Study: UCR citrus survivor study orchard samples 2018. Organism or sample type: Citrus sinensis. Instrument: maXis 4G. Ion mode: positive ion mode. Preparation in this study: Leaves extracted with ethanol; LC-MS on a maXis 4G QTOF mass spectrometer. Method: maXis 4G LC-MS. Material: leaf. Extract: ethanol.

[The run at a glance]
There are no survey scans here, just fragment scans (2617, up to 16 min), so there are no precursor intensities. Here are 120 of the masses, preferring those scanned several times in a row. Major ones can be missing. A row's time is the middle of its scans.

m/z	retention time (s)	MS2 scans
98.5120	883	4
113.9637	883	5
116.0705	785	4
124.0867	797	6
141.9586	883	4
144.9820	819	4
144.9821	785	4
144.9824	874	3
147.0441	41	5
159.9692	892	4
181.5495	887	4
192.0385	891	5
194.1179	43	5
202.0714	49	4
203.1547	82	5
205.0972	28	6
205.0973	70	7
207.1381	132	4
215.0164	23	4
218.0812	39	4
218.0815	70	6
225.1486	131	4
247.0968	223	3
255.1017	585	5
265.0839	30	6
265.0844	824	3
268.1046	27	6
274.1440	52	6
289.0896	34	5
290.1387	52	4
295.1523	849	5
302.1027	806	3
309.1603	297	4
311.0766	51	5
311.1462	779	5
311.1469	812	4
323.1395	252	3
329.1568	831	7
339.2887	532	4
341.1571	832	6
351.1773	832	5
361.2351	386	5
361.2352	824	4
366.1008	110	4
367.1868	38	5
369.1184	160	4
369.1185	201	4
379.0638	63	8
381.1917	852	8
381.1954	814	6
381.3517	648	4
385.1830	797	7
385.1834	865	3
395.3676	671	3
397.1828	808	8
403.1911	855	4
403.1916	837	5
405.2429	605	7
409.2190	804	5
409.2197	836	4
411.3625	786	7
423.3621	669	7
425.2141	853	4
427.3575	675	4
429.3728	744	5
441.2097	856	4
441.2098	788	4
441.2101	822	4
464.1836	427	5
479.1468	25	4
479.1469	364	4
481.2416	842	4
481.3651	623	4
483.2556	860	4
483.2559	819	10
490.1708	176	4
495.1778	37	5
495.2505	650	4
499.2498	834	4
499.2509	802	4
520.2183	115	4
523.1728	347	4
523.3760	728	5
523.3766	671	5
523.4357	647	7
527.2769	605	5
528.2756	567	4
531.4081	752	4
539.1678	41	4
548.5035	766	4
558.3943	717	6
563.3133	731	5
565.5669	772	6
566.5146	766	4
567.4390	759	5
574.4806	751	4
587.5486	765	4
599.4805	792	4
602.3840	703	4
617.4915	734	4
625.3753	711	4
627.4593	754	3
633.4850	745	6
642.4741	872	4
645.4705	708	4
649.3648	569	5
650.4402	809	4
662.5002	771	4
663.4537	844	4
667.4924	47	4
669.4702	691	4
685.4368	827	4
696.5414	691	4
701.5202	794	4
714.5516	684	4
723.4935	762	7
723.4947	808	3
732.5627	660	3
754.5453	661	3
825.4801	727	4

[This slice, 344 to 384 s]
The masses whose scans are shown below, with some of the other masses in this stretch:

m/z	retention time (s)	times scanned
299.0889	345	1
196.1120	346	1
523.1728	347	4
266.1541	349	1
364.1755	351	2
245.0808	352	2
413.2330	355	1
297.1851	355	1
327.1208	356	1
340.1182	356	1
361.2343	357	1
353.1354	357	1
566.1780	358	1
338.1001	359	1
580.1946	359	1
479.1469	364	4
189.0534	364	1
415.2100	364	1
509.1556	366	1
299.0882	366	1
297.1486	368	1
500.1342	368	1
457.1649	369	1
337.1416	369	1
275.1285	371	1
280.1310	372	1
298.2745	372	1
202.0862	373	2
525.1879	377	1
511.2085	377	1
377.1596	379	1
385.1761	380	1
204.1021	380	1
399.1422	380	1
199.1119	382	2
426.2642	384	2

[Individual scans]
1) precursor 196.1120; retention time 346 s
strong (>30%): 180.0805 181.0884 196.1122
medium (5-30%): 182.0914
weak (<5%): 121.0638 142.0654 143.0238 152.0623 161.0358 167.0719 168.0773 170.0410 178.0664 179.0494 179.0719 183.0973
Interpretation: Composition C14H14N+; not identified further. Confidence 1.00.
Peak assignments: m/z 196.1122 C14H14N+ precursor; m/z 181.0884 C13H11N+•; m/z 180.0805 C13H10N+ (CH4 lost)

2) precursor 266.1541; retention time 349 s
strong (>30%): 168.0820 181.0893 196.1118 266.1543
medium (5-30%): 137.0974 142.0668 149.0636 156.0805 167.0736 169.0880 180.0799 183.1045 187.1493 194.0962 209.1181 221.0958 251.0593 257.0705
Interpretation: Composition C18H20NO+; not identified further. Confidence 0.98.
Peak assignments: m/z 266.1543 C18H20NO+ precursor; m/z 221.0958 C16H13O+ (C2H7N lost); m/z 196.1118 C14H14N+ (C4H6O lost); m/z 194.0962 C14H12N+ (C4H8O lost); m/z 181.0893 C13H11N+•; m/z 180.0799 C13H10N+ (C5H10O lost); m/z 167.0736 C12H9N+•; m/z 156.0805 C11H10N+

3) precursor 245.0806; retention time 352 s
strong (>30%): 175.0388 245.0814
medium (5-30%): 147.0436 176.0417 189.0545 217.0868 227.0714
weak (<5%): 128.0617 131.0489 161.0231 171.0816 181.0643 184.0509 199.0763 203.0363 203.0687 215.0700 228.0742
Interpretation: Composition C14H13O4+; not identified further. Confidence 1.00. Class: Coumarins and derivatives. May be an in-source fragment.
Peak assignments: m/z 245.0814 C14H13O4+ precursor; m/z 227.0714 C14H11O3+ (H2O lost); m/z 217.0868 C13H13O3+ (CO lost); m/z 199.0763 C13H11O2+ (CH2O2 lost); m/z 189.0545 C11H9O3+ (C3H4O lost); m/z 175.0388 C10H7O3+ (C4H6O lost); m/z 147.0436 C9H7O2+ (C5H6O2 lost); m/z 131.0489 C9H7O+

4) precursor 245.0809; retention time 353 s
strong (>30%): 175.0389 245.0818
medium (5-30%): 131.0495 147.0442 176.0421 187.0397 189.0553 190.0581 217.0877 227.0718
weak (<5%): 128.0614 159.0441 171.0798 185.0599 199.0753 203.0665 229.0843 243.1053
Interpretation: Composition C14H13O4+; not identified further. Confidence 1.00. Class: Coumarins and derivatives. May be an in-source fragment.
Peak assignments: m/z 245.0818 C14H13O4+ precursor; m/z 199.0753 C13H11O2+ (CH2O2 lost); m/z 189.0553 C11H9O3+ (C3H4O lost); m/z 187.0397 C11H7O3+ (C3H6O lost); m/z 185.0599 C12H9O2+ (C2H4O2 lost); m/z 175.0389 C10H7O3+ (C4H6O lost); m/z 171.0798 C12H11O+ (C2H2O3 lost); m/z 159.0441 C10H7O2+ (C4H6O2 lost); m/z 147.0442 C9H7O2+ (C5H6O2 lost); m/z 131.0495 C9H7O+

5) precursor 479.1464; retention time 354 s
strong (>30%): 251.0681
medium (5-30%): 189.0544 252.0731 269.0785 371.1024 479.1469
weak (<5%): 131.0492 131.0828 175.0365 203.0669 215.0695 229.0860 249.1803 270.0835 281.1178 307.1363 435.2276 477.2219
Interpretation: Composition C28H24NaO6+; not identified further. Confidence 0.99. Class: Coumarins and derivatives.
Peak assignments: m/z 479.1469 C28H24NaO6+ precursor; m/z 371.1024 C25H16NaO2+; m/z 269.0785 C14H14NaO4+; m/z 251.0681 C14H12NaO3+; m/z 189.0544 C11H9O3+; m/z 131.0492 C9H7O+

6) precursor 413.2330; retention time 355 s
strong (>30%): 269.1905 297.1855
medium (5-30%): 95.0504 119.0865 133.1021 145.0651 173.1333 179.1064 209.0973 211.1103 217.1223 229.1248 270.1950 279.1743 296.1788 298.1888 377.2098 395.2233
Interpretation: Ion C25H33O5+, likely [M+H]+ of C25H32O5; structure open. Confidence 0.81.
Peak assignments: m/z 395.2233 C25H31O4+ (H2O lost); m/z 377.2098 C25H29O3+ (2 H2O lost); m/z 297.1855 C20H25O2+; m/z 279.1743 C20H23O+; m/z 269.1905 C19H25O+; m/z 217.1223 C14H17O2+; m/z 211.1103 C15H15O+; m/z 209.0973 C15H13O+; m/z 179.1064 C11H15O2+; m/z 173.1333 C13H17+; m/z 145.0651 C10H9O+; m/z 133.1021 C10H13+; m/z 119.0865 C9H11+

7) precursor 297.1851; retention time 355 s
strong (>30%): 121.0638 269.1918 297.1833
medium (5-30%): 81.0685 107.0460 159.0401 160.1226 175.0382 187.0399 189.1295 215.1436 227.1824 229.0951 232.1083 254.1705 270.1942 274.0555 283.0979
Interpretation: Ion C20H25O2+, likely [M+H]+ of C20H24O2; structure open.

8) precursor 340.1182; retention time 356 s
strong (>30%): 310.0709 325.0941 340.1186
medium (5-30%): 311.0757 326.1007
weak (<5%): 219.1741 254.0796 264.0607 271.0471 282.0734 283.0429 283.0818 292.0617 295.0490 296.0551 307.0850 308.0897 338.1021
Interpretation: Ion C19H18NO5+, likely [M+H]+ of C19H17NO5; structure open. Confidence 0.95.
Possible structures for C19H17NO5 [M+H]+ (probability): COc1c(O)ccc2c(=O)c3c(O)cc4c(c3[nH]c12)C=CC(C)(C)O4: 18%; not listed: 82%
Peak assignments: m/z 340.1186 C19H18NO5+ precursor; m/z 326.1007 C18H16NO5+ (CH2 lost); m/z 325.0941 C18H15NO5+•; m/z 310.0709 C17H12NO5+ (C2H6 lost); m/z 308.0897 C18H14NO4+ (CH4O lost); m/z 296.0551 C16H10NO5+ (C3H8 lost); m/z 292.0617 C17H10NO4+; m/z 254.0796 C15H12NO3+ (C4H6O2 lost)

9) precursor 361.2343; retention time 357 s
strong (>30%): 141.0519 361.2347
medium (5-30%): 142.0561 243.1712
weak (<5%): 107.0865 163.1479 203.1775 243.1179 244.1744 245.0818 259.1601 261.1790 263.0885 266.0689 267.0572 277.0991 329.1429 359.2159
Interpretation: Tentative composition C20H34NaO4+. This scan alone may not settle the call. Confidence 0.81.
Peak assignments: m/z 361.2347 C20H34NaO4+ precursor; m/z 243.1712 C15H24NaO+; m/z 141.0519 C5H10NaO3+

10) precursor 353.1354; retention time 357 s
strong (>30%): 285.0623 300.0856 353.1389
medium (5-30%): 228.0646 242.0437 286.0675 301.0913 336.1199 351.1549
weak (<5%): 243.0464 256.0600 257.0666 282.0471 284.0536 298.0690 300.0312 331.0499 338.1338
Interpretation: Ranked ion formulas (unconfirmed): C16H21N2O7+ 0.12.

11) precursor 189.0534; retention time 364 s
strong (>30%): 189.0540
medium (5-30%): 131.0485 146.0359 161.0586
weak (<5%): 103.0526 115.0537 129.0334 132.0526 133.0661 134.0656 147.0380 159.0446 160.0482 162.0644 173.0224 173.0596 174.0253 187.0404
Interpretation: Composition C11H9O3+; not identified further. Confidence 1.00.
Peak assignments: m/z 189.0540 C11H9O3+ precursor; m/z 161.0586 C10H9O2+ (CO lost); m/z 159.0446 C10H7O2+ (CH2O lost); m/z 146.0359 C9H6O2+•; m/z 131.0485 C9H7O+ (C2H2O2 lost)

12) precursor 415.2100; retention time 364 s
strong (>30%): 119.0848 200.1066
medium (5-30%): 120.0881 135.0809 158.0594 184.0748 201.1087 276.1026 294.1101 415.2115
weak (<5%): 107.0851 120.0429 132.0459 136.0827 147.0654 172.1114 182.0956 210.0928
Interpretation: [M+H]+ of C24H30O6; a weak lead is Dimethyldibenzylidene sorbitol, Cc1ccc(C2OC3COC(c4ccc(C)c(C)c4)OC3C(C(O)CO)O2)cc1C or something close to it. Much of the strong signal is not assigned to this ion.

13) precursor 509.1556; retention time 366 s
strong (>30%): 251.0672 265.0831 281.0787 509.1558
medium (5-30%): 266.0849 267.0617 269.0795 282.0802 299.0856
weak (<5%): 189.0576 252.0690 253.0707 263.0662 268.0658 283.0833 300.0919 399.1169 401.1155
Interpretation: Ion C29H26NaO7+, likely [M+Na]+ of C29H26O7; structure open. Confidence 0.91. Class: Coumarins and derivatives.
Peak assignments: m/z 509.1558 C29H26NaO7+ precursor; m/z 281.0787 C15H14NaO4+; m/z 267.0617 C14H12NaO4+; m/z 265.0831 C15H14NaO3+; m/z 251.0672 C14H12NaO3+

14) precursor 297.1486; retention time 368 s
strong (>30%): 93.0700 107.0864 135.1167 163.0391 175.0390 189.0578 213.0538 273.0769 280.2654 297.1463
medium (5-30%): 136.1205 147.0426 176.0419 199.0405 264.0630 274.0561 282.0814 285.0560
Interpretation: Composition C19H21O3+; not identified further.

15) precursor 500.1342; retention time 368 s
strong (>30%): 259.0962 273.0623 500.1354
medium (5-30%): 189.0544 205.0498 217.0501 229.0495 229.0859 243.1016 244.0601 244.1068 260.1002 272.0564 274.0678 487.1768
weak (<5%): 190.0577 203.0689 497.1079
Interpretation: Ion C28H22NO8+, likely [M+H]+ of C28H21NO8; structure open. Confidence 0.94. Class: Quinolines and derivatives.
Possible structures for C28H21NO8 [M+H]+ (probability): COc1cc(O)c2c(=O)c3ccc(O)c(OC4=CC(C)(C)Oc5ccc6ccc(=O)oc6c54)c3[nH]c2c1 (in silico): 6%; Cn1c2cc(O)cc(O)c2c(=O)c2ccc3c(c21)OCC(C)(C=Cc1c(O)ccc2ccc(=O)oc12)O3 (in silico): 4%; not listed: 90%
Peak assignments: m/z 500.1354 C28H22NO8+ precursor; m/z 273.0623 C14H11NO5+•; m/z 272.0564 C14H10NO5+; m/z 259.0962 C15H15O4+; m/z 244.0601 C13H10NO4+; m/z 243.1016 C15H15O3+; m/z 229.0859 C14H13O3+; m/z 229.0495 C13H9O4+; m/z 217.0501 C12H9O4+; m/z 205.0498 C11H9O4+; m/z 203.0689 C12H11O3+; m/z 189.0544 C11H9O3+

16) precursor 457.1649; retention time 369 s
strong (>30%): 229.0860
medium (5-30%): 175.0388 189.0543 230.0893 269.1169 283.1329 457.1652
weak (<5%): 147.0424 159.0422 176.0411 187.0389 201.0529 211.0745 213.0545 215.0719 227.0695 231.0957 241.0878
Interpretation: Tentative composition C28H25O6+. Confidence 0.82.
Peak assignments: m/z 457.1652 C28H25O6+ precursor; m/z 283.1329 C18H19O3+; m/z 269.1169 C17H17O3+; m/z 229.0860 C14H13O3+; m/z 189.0543 C11H9O3+; m/z 175.0388 C10H7O3+

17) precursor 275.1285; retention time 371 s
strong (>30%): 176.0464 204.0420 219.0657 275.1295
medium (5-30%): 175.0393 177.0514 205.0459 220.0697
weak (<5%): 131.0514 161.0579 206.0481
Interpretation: Formula C16H18O4, ion [M+H]+. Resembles O-Methylcedrelopsin (COc1cc2ccc(=O)oc2c(CC=C(C)C)c1OC) but not peak for peak; possibly an isomer. (Phenylpropanoids and polyketides > Coumarins and derivatives).
Peak assignments: m/z 275.1295 C16H19O4+ precursor; m/z 219.0657 C12H11O4+ (C4H8 lost); m/z 204.0420 C11H8O4+•; m/z 176.0464 C10H8O3+•; m/z 175.0393 C10H7O3+

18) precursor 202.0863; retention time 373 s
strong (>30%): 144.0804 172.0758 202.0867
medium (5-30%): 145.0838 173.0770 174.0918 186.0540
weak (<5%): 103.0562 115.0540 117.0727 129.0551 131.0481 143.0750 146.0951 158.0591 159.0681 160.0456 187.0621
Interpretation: Composition C12H12NO2+; not identified further. Confidence 0.99.
Peak assignments: m/z 202.0867 C12H12NO2+ precursor; m/z 186.0540 C11H8NO2+ (CH4 lost); m/z 174.0918 C11H12NO+ (CO lost); m/z 172.0758 C11H10NO+ (CH2O lost); m/z 144.0804 C10H10N+ (C2H2O2 lost); m/z 115.0540 C9H7+ (C3H5NO2 lost)

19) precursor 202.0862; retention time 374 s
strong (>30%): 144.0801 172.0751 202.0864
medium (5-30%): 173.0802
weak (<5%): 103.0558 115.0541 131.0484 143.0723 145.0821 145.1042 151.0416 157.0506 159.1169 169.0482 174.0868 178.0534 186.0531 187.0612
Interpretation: Composition C12H12NO2+; not identified further. Confidence 0.99.
Peak assignments: m/z 202.0864 C12H12NO2+ precursor; m/z 172.0751 C11H10NO+ (CH2O lost); m/z 144.0801 C10H10N+ (C2H2O2 lost); m/z 115.0541 C9H7+ (C3H5NO2 lost)

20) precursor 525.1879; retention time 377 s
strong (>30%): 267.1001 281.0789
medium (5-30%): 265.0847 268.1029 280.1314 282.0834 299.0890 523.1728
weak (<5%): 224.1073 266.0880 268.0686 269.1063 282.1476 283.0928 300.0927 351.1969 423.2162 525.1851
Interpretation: Tentative composition C30H30NaO7+. Confidence 0.68.
Peak assignments: m/z 525.1851 C30H30NaO7+ precursor; m/z 299.0890 C15H16NaO5+

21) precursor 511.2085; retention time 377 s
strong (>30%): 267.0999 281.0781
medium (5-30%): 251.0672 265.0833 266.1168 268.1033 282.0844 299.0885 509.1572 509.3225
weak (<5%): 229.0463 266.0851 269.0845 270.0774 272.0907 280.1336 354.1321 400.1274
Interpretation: Composition C30H32NaO6+; not identified further. Confidence 0.94.
Peak assignments: m/z 299.0885 C15H16NaO5+; m/z 281.0781 C15H14NaO4+; m/z 265.0833 C15H14NaO3+; m/z 251.0672 C14H12NaO3+

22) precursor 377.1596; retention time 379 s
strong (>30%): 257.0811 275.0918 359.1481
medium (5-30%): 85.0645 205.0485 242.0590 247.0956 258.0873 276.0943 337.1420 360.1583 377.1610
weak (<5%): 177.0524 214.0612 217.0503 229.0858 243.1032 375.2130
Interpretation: Ion C20H25O7+, likely [M+H]+ of C20H24O7; structure open. Confidence 0.97. Class: Coumarins and derivatives.
Peak assignments: m/z 377.1610 C20H25O7+ precursor; m/z 359.1481 C20H23O6+ (H2O lost); m/z 275.0918 C15H15O5+; m/z 257.0811 C15H13O4+; m/z 247.0956 C14H15O4+; m/z 229.0858 C14H13O3+; m/z 205.0485 C11H9O4+; m/z 85.0645 C5H9O+

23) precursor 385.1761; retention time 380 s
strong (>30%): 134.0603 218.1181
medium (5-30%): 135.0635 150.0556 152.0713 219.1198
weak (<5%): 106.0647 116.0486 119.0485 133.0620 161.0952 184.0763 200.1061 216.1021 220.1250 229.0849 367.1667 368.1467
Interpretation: Ion C21H25N2O5+, likely [M+H]+ of C21H24N2O5; structure open. Confidence 0.87.
Peak assignments: m/z 218.1181 C13H16NO2+; m/z 184.0763 C12H10NO+; m/z 152.0713 C8H10NO2+; m/z 150.0556 C8H8NO2+; m/z 134.0603 C8H8NO+

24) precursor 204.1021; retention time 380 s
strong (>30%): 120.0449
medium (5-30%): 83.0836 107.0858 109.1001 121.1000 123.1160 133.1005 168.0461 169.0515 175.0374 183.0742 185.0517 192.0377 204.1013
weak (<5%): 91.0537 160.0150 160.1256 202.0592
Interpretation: Ion C12H14NO2+, likely [M+H]+ of C12H13NO2; structure open. Confidence 0.87.
Peak assignments: m/z 204.1013 C12H14NO2+ precursor; m/z 133.1005 C10H13+ (C2HNO2 lost); m/z 120.0449 C7H6NO+ (C5H8O lost); m/z 107.0858 C8H11+ (C4H3NO2 lost); m/z 91.0537 C7H7+

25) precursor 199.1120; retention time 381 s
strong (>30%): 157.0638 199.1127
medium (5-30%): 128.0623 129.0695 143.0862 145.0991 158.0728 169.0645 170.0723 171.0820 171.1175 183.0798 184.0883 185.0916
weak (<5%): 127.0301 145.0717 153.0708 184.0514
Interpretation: Composition C14H15O+; not identified further. Confidence 1.00.
Peak assignments: m/z 199.1127 C14H15O+ precursor; m/z 184.0883 C13H12O+•; m/z 183.0798 C13H11O+ (CH4 lost); m/z 171.1175 C13H15+ (CO lost); m/z 170.0723 C12H10O+•; m/z 169.0645 C12H9O+ (C2H6 lost); m/z 158.0728 C11H10O+•; m/z 157.0638 C11H9O+ (C3H6 lost); m/z 153.0708 C12H9+ (C2H6O lost); m/z 143.0862 C11H11+ (C3H4O lost); m/z 129.0695 C10H9+ (C4H6O lost); m/z 128.0623 C10H8+•

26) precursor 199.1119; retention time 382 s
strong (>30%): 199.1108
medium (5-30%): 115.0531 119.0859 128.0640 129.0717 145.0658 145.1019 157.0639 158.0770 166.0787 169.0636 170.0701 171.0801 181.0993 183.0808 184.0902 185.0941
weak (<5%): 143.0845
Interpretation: Composition C14H15O+; not identified further.

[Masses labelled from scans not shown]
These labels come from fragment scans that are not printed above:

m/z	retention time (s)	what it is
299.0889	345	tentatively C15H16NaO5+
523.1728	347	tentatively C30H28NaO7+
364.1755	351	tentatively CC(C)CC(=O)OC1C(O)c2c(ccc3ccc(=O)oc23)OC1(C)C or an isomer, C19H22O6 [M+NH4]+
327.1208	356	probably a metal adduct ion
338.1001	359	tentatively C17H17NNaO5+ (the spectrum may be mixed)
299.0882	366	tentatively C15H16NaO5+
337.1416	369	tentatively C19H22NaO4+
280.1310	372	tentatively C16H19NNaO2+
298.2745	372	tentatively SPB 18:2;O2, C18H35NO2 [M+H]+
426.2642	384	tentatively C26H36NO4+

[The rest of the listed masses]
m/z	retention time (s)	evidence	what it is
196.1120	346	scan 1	C14H14N+
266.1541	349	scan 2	C18H20NO+
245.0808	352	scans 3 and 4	C14H13O4+
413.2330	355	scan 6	probably C25H32O5 [M+H]+
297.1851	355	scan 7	probably C20H24O2 [M+H]+
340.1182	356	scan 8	probably C19H17NO5 [M+H]+
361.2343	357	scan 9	tentatively C20H34NaO4+
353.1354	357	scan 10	unlabelled
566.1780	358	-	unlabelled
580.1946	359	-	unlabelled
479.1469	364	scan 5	C28H24NaO6+
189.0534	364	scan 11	C11H9O3+
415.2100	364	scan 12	tentatively Dimethyldibenzylidene sorbitol or an isomer, C24H30O6 [M+H]+ (the spectrum may be mixed)
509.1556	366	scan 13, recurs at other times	probably C29H26O7 [M+Na]+ (perhaps background, or a peak's tail)
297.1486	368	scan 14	probably C19H21O3+
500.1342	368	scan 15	probably C28H21NO8 [M+H]+
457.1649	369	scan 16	tentatively C28H25O6+
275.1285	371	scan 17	tentatively O-Methylcedrelopsin or an isomer, C16H18O4 [M+H]+
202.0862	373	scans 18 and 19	C12H12NO2+
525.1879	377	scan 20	tentatively C30H30NaO7+
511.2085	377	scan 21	C30H32NaO6+
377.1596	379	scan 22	probably C20H24O7 [M+H]+
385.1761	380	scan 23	probably C21H24N2O5 [M+H]+
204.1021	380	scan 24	probably C12H13NO2 [M+H]+
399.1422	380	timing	probably [M+Na]+ of the molecule that gives 377.1596 (C20H24O7)
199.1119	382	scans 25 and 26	C14H15O+

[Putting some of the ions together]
- At 379 s, 2 masses probably come from one molecule, C20H24O7: 377.1596 [M+H]+ and 399.1422 [M+Na]+.